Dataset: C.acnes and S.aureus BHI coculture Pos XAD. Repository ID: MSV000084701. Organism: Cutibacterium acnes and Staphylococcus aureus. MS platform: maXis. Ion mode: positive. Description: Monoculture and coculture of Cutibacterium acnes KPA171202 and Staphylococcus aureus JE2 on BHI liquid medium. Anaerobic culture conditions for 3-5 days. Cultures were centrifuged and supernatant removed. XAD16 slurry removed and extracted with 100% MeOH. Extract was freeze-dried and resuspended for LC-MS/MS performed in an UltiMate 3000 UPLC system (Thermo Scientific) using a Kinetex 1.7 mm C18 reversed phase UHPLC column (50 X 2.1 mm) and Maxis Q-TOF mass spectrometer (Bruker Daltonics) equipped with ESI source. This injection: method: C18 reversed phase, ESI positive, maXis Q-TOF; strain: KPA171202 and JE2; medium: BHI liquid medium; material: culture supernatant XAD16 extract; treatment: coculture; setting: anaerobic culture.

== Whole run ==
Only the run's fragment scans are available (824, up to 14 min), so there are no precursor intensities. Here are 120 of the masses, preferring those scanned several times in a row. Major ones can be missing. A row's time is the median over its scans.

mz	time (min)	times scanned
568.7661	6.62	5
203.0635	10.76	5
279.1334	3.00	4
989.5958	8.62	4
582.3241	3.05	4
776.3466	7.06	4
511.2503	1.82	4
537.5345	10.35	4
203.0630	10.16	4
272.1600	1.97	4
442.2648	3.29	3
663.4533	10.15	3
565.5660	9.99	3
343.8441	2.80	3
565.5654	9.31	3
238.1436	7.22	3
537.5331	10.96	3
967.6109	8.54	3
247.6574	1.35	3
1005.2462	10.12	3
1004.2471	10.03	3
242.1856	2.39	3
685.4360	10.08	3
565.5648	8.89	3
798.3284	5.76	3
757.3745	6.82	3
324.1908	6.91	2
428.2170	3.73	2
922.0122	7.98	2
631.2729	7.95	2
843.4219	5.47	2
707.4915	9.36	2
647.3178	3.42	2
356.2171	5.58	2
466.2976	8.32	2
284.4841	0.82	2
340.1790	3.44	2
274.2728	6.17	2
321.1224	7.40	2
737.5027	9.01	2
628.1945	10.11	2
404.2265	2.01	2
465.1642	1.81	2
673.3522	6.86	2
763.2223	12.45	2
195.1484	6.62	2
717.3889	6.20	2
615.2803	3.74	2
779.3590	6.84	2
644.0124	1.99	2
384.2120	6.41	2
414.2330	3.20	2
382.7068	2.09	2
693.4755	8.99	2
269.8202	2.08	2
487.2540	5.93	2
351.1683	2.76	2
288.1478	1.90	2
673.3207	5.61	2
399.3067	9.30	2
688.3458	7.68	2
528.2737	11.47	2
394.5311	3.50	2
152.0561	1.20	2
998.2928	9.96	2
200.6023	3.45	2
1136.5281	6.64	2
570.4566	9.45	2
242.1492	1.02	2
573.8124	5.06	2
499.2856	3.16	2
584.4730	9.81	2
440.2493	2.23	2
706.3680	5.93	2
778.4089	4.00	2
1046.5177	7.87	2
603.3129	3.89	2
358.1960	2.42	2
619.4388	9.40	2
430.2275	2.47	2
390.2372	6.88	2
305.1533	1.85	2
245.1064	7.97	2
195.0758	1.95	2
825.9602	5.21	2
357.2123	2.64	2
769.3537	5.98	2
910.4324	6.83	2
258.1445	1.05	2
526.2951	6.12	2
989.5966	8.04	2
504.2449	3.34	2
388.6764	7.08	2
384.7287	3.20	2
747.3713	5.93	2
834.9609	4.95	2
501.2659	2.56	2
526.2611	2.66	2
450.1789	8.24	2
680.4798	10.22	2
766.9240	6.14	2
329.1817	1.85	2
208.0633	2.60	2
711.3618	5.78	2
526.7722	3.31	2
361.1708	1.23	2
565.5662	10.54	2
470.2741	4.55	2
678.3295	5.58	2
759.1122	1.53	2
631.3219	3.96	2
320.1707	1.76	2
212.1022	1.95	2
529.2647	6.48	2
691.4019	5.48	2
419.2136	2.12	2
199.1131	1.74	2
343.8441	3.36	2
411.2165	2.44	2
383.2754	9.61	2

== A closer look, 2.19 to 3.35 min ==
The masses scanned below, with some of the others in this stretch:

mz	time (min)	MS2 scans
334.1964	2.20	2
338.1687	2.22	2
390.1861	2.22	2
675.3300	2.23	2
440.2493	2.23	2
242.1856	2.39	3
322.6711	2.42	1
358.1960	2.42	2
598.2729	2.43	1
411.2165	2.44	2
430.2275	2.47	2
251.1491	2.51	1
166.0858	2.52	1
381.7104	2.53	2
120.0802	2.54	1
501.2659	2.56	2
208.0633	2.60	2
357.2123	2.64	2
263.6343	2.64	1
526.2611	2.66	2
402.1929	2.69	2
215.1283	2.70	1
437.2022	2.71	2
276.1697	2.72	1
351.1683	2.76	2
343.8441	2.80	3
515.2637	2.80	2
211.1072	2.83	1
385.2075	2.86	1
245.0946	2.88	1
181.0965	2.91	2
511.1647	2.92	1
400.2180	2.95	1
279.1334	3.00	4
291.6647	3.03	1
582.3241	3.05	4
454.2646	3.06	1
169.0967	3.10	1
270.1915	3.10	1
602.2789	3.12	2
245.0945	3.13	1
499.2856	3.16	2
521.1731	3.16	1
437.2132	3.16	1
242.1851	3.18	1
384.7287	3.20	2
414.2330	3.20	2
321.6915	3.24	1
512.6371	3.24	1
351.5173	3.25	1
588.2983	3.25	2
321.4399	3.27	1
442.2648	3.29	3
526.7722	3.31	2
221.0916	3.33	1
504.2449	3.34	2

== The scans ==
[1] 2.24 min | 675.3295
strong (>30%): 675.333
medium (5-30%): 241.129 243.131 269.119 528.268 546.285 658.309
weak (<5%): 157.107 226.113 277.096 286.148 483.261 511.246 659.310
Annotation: Ion C27H47N8O12+, likely [M+H]+ of C27H46N8O12; structure open.
Peak assignments:
157.107: C6H13N4O+
226.113: C5H16N5O5+
241.129: C10H17N4O3+
269.119: C6H17N6O6+
277.096: C17H13N2O2+
286.148: C10H24NO8+
546.285: C22H40N7O9+ (loss of C5H7NO3)
675.333: precursor
Chance of each structure for C27H46N8O12 [M+H]+:
CC(C)CC(NC(=O)C(CCC(=O)O)NC(=O)C(N)CCCN=C(N)N)C(=O)NC(CCC(=O)O)C(=O)NC(CCC(=O)O)C(=O)O: 16%
CCC(C)C(NC(=O)C(CCC(=O)O)NC(=O)C(N)CCCNC(=N)N)C(=O)NC(CCC(=O)O)C(=O)NC(CCC(=O)O)C(=O)O (in silico): 5%
other: 79%

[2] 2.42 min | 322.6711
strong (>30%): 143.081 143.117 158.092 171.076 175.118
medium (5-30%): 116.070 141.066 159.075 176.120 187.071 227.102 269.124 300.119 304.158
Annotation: Low-mass fragments fit 116.070 C5H10NO2+. Formula: undetermined. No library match.

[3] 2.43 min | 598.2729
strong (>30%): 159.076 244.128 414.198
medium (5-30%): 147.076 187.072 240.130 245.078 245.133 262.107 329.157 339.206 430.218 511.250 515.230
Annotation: Low-mass fragments fit 147.076 C5H11N2O3+. Formula: undetermined. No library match.

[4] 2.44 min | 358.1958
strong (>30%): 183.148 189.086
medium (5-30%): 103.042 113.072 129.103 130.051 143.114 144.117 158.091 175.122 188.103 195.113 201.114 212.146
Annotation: Ion C16H28N3O6+, likely [M+H]+ of C16H27N3O6; structure open. This scan alone may not settle the call.
Peak assignments:
129.103: C6H13N2O+
175.122: C11H15N2+ (loss of C5H13NO6)
183.148: C10H19N2O+ (loss of C6H9NO5)
189.086: C7H13N2O4+ (loss of C9H15NO2)
195.113: C10H15N2O2+ (loss of C6H13NO4)

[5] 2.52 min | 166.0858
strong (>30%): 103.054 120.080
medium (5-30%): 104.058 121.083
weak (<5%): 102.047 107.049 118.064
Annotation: [M+H]+ of C9H11NO2, probably Phenylalanine, NC(Cc1ccccc1)C(=O)O. Likely class: Carboxylic acids and derivatives.
Peak assignments:
103.054: C8H7+ (loss of CH5NO2)
120.080: C8H10N+ phenylalanine immonium
Chance of each structure for C9H11NO2 [M+H]+:
Phenylalanine, NC(Cc1ccccc1)C(=O)O: 82%
other: 18%

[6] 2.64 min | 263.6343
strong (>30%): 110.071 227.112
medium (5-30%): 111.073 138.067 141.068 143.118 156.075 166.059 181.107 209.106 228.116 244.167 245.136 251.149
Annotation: Formula: undetermined. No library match.

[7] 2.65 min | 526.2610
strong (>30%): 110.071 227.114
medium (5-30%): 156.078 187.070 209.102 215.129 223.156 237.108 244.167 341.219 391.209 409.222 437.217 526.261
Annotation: Tentatively CC(C)CC(NC(=O)CNC(=O)C(N)CCC(=O)O)C(=O)NC(Cc1cnc[nH]1)C(=O)NC(C)C(=O)O or a related isomer (C22H35N7O8, [M+H]+). Likely class: Polypeptides.
Peak assignments:
110.071: C5H8N3+
187.070: C7H11N2O4+
209.102: C9H13N4O2+
215.129: C12H15N4+
227.114: C9H15N4O3+
526.261: precursor
Chance of each structure for C22H35N7O8 [M+H]+:
CC(C)CC(NC(=O)CNC(=O)C(N)CCC(=O)O)C(=O)NC(Cc1cnc[nH]1)C(=O)NC(C)C(=O)O: 24%
CCC(C)C(NC(=O)CNC(=O)C(N)CCC(=O)O)C(=O)NC(Cc1cnc[nH]1)C(=O)NC(C)C(=O)O (in silico): 3%
other: 73%

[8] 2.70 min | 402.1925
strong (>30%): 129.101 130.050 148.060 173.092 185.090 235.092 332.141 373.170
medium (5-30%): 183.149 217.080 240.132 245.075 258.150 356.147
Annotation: Low-mass fragments fit 130.050 C5H8NO3+. Formula: undetermined. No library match.

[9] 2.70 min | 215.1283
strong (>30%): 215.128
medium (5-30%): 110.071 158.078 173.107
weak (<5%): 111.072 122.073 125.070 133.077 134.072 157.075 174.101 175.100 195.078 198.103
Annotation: Ion C12H15N4+, likely [M+H]+ of C12H14N4; structure open. This scan alone may not settle the call.
Peak assignments:
110.071: C5H8N3+ (loss of C7H7N)
157.075: C10H9N2+ (loss of C2H6N2)
173.107: C11H13N2+ (loss of CH2N2)
174.101: C10H12N3+ (loss of C2H3N)
198.103: C12H12N3+ (loss of NH3)
215.128: precursor

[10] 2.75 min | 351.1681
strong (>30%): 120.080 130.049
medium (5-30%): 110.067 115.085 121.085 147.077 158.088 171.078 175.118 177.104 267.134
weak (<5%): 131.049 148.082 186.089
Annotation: Low-mass fragments fit 130.049 C5H8NO3+, 120.080 C8H10N+. Formula: undetermined. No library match.

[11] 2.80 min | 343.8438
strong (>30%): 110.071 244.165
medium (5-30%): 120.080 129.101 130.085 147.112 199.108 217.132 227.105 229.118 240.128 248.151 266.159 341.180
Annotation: Low-mass fragments fit 120.080 C8H10N+. Formula: undetermined. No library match.

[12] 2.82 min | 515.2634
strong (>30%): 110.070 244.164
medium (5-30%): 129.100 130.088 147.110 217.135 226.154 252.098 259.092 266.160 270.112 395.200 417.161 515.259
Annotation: Low-mass fragments fit 110.070 C5H8N3+. Formula: undetermined. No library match.

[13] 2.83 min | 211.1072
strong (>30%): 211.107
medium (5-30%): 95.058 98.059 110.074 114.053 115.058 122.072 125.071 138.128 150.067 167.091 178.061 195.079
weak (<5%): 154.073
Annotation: Best ion formula, uncertain: C10H15N2O3+. This scan alone may not settle the call.

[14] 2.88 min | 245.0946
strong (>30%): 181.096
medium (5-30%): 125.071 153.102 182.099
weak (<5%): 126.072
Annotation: Tentatively Cyclo(L-Pro-OMet), C[S+]([O-])CCC1NC(=O)C2CCCN2C1=O or a related isomer (C10H16N2O3S, [M+H]+).
Peak assignments:
125.071: C6H9N2O+ (loss of C4H8O2S)
153.102: C8H13N2O+ (loss of C2H4O2S)
181.096: C9H13N2O2+ (loss of CH4OS)

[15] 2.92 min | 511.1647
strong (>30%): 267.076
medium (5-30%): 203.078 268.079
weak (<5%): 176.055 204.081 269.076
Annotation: Appears at about the same time as scan 14, and together they fit one molecule, C10H16N2O3S, as [M+H]+ there and [2M+Na]+ here. So this ion is probably C20H32N4NaO6S2+.
Peak assignments:
203.078: C9H12N2NaO2+

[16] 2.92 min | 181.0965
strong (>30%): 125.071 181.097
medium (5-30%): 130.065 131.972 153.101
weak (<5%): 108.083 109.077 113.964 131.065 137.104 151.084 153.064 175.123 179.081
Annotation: Composition C9H13N2O2+; not identified further. This scan alone may not settle the call.
Peak assignments:
125.071: C6H9N2O+ (loss of C3H4O)
153.101: C8H13N2O+ (loss of CO)
181.097: precursor

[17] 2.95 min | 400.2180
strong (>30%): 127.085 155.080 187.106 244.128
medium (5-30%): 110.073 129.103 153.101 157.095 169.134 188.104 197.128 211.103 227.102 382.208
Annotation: Ion C17H30N5O6+, likely [M+H]+ of C17H29N5O6; structure open. Likely class: Polypeptides.
Peak assignments:
153.101: C8H13N2O+
155.080: C7H11N2O2+
169.134: C9H17N2O+
187.106: C8H15N2O3+
197.128: C10H17N2O2+
211.103: C5H15N4O5+ (loss of C12H15NO)
227.102: C10H15N2O4+ (loss of C7H15N3O2)
244.128: C10H18N3O4+ (loss of C7H12N2O2)
382.208: C17H28N5O5+ (loss of H2O)

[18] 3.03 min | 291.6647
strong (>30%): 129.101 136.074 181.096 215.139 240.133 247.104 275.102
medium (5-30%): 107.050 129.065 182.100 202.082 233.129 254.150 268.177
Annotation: Formula: undetermined. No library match.

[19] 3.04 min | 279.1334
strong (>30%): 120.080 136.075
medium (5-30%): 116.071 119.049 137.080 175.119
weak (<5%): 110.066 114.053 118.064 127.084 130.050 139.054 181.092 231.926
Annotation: Tentatively tyrosyl-proline, NC(Cc1ccc(O)cc1)C(=O)N1CCCC1C(=O)O or a related isomer (C14H18N2O4, [M+H]+). Likely class: Carboxylic acids and derivatives.
Peak assignments:
116.071: C5H10NO2+ (loss of C9H9NO2)
119.049: C8H7O+ (loss of C6H12N2O3)
120.080: C8H10N+ (loss of C6H9NO4)
136.075: C8H10NO+ (loss of C6H9NO3)

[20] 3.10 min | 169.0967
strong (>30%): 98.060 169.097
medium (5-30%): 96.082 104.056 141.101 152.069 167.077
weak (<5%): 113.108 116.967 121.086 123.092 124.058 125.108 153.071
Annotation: Ion C8H13N2O2+, likely [M+H]+ of C8H12N2O2; structure open. This scan alone may not settle the call.
Peak assignments:
98.060: C5H8NO+ (loss of C3H5NO)
113.108: C6H13N2+ (loss of C2O2)
125.108: C7H13N2+ (loss of CO2)
141.101: C7H13N2O+ (loss of CO)
152.069: C8H10NO2+ (loss of NH3)
169.097: precursor
Chance of each structure for C8H12N2O2 [M+H]+:
Cyclo(-Ala-Pro), CC1N=C(O)C2CCCN2C1=O: 47%
3-methyl-6-propan-2-ylidenepiperazine-2,5-dione, CC(C)=C1NC(=O)C(C)NC1=O: 8%
CC1C(=O)NC(=O)C2CCCN12: 3%
other: 42%

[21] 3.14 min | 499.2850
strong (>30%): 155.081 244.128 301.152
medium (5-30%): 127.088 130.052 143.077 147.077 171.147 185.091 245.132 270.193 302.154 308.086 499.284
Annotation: Ion C22H39N6O7+, likely [M+H]+ of C22H38N6O7; structure open. Likely class: Polypeptides.
Peak assignments:
155.081: C7H11N2O2+
185.091: C8H13N2O3+
244.128: C10H18N3O4+
301.152: C14H23NO6+•
499.284: precursor
Chance of each structure for C22H38N6O7 [M+H]+:
CC(C)C(N)C(=O)NC(C(=O)NCC(=O)N1CCCC1C(=O)NC(CCC(N)=O)C(=O)O)C(C)C (in silico): 17%
other: 83%

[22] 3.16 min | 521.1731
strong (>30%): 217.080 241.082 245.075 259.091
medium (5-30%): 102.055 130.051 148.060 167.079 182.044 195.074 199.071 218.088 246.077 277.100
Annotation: Ion C19H29N4O13+, likely [M+H]+ of C19H28N4O13; structure open.
Peak assignments:
102.055: C4H8NO2+
148.060: C5H10NO4+
182.044: C8H8NO4+
199.071: C8H11N2O4+
217.080: C8H13N2O5+
241.082: C10H13N2O5+
245.075: C9H13N2O6+
259.091: C10H15N2O6+
Chance of each structure for C19H28N4O13 [M+H]+:
NC(CC(=O)O)C(=O)NC(CCC(=O)O)C(=O)NC(CCC(=O)O)C(=O)NC(CCC(=O)O)C(=O)O (in silico): 9%
NC(CC(=O)O)C(=O)NC(CCC(=O)O)C(=O)NC(CCC(=O)NC(CCC(=O)O)C(=O)O)C(=O)O (in silico): 3%
other: 88%

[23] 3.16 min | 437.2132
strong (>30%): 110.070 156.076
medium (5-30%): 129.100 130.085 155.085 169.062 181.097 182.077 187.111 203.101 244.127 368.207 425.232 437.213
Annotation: Low-mass fragments fit 156.076 C6H10N3O2+, 155.085 C12H11+, 110.070 C5H8N3+. Tentative formulas, best first: C19H29N6O6+ 0.12. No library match.

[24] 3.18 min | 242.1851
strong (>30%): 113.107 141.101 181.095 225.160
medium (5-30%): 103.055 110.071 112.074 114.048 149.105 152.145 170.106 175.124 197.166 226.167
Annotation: Low-mass fragments fit 113.107 C6H13N2+. Formula: undetermined. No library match.

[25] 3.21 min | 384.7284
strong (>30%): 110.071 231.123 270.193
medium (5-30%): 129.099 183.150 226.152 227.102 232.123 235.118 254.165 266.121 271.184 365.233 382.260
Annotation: Low-mass fragments fit 110.071 C5H8N3+. Formula: undetermined. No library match.

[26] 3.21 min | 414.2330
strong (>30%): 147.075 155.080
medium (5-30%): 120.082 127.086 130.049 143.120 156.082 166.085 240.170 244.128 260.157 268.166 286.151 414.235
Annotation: Tentatively CC(C)CC(NC(=O)CNC(=O)C1CCCN1)C(=O)NC(CCC(N)=O)C(=O)O or a related isomer (C18H31N5O6, [M+H]+). Likely class: Polypeptides.
Peak assignments:
127.086: C6H11N2O+
130.049: C5H8NO3+
147.075: C5H11N2O3+
155.080: C7H11N2O2+
166.085: C9H12NO2+
240.170: C12H22N3O2+ (loss of C6H10N2O4)
244.128: C10H18N3O4+ (loss of C8H14N2O2)
286.151: C11H20N5O4+ (loss of C7H12O2)
414.235: precursor
Chance of each structure for C18H31N5O6 [M+H]+:
CC(C)CC(NC(=O)CNC(=O)C1CCCN1)C(=O)NC(CCC(N)=O)C(=O)O: 19%
CCC(C)C(NC(=O)CNC(=O)C1CCCN1)C(=O)NC(CCC(N)=O)C(=O)O (in silico): 5%
other: 76%

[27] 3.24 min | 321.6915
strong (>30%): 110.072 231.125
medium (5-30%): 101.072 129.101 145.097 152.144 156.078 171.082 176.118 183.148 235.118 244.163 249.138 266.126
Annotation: Formula: undetermined. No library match.

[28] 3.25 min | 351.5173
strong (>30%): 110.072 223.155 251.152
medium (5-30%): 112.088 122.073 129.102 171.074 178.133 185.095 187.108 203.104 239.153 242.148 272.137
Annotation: Low-mass fragments fit 129.102 C6H13N2O+. Formula: undetermined. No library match.

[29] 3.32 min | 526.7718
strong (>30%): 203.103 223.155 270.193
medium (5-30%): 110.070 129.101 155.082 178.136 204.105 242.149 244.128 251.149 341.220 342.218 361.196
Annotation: Low-mass fragments fit 110.070 C5H8N3+. Formula: undetermined. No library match.

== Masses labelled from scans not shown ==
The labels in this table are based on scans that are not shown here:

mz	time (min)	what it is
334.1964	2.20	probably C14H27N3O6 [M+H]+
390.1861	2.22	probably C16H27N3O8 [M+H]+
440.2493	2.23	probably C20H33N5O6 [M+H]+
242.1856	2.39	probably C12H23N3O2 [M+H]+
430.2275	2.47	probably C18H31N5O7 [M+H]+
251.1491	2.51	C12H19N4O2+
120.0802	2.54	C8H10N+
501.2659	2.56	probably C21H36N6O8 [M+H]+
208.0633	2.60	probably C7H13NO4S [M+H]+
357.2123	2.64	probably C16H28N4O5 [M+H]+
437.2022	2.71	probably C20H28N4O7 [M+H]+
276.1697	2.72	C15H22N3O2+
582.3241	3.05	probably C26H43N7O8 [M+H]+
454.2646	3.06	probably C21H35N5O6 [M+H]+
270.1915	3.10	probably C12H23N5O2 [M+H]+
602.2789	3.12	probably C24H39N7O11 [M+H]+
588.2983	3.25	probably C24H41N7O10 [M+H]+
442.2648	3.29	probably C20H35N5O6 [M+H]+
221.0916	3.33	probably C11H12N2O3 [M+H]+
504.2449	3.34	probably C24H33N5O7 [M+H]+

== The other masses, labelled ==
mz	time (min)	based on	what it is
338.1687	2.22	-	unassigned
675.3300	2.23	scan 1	probably C27H46N8O12 [M+H]+
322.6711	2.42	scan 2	unassigned
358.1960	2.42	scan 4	probably C16H27N3O6 [M+H]+
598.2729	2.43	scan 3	unassigned
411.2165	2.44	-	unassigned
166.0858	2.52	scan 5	likely Phenylalanine, C9H11NO2 [M+H]+
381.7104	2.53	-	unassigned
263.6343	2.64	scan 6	unassigned
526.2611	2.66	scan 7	tentatively CC(C)CC(NC(=O)CNC(=O)C(N)CCC(=O)O)C(=O)NC(Cc1cnc[nH]1)C(=O)NC(C)C(=O)O or an isomer, C22H35N7O8 [M+H]+
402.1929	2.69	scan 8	unassigned
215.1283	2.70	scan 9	probably C12H14N4 [M+H]+
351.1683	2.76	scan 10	unassigned
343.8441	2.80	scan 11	unassigned
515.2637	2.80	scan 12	unassigned
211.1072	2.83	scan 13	tentatively C10H15N2O3+
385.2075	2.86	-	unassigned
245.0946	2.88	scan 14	tentatively Cyclo(L-Pro-OMet) or an isomer, C10H16N2O3S [M+H]+
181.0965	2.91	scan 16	probably C9H13N2O2+
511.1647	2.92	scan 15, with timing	probably [2M+Na]+ of the molecule that gives 245.0946 (tentatively Cyclo(L-Pro-OMet) or an isomer)
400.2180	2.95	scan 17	probably C17H29N5O6 [M+H]+
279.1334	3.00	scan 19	tentatively tyrosyl-proline or an isomer, C14H18N2O4 [M+H]+
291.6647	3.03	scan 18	unassigned
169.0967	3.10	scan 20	probably C8H12N2O2 [M+H]+
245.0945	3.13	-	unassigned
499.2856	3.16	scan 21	probably C22H38N6O7 [M+H]+
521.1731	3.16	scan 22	probably C19H28N4O13 [M+H]+
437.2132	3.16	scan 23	unassigned
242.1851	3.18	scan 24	unassigned
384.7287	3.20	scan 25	unassigned
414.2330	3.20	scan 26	tentatively CC(C)CC(NC(=O)CNC(=O)C1CCCN1)C(=O)NC(CCC(N)=O)C(=O)O or an isomer, C18H31N5O6 [M+H]+
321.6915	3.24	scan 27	unassigned
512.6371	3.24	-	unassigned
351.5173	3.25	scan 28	unassigned
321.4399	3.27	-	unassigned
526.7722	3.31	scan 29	unassigned

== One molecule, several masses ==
- At 2.88 min, 2 masses probably come from one molecule, tentatively Cyclo(L-Pro-OMet) or an isomer (C10H16N2O3S): 245.0946 [M+H]+ and 511.1647 [2M+Na]+.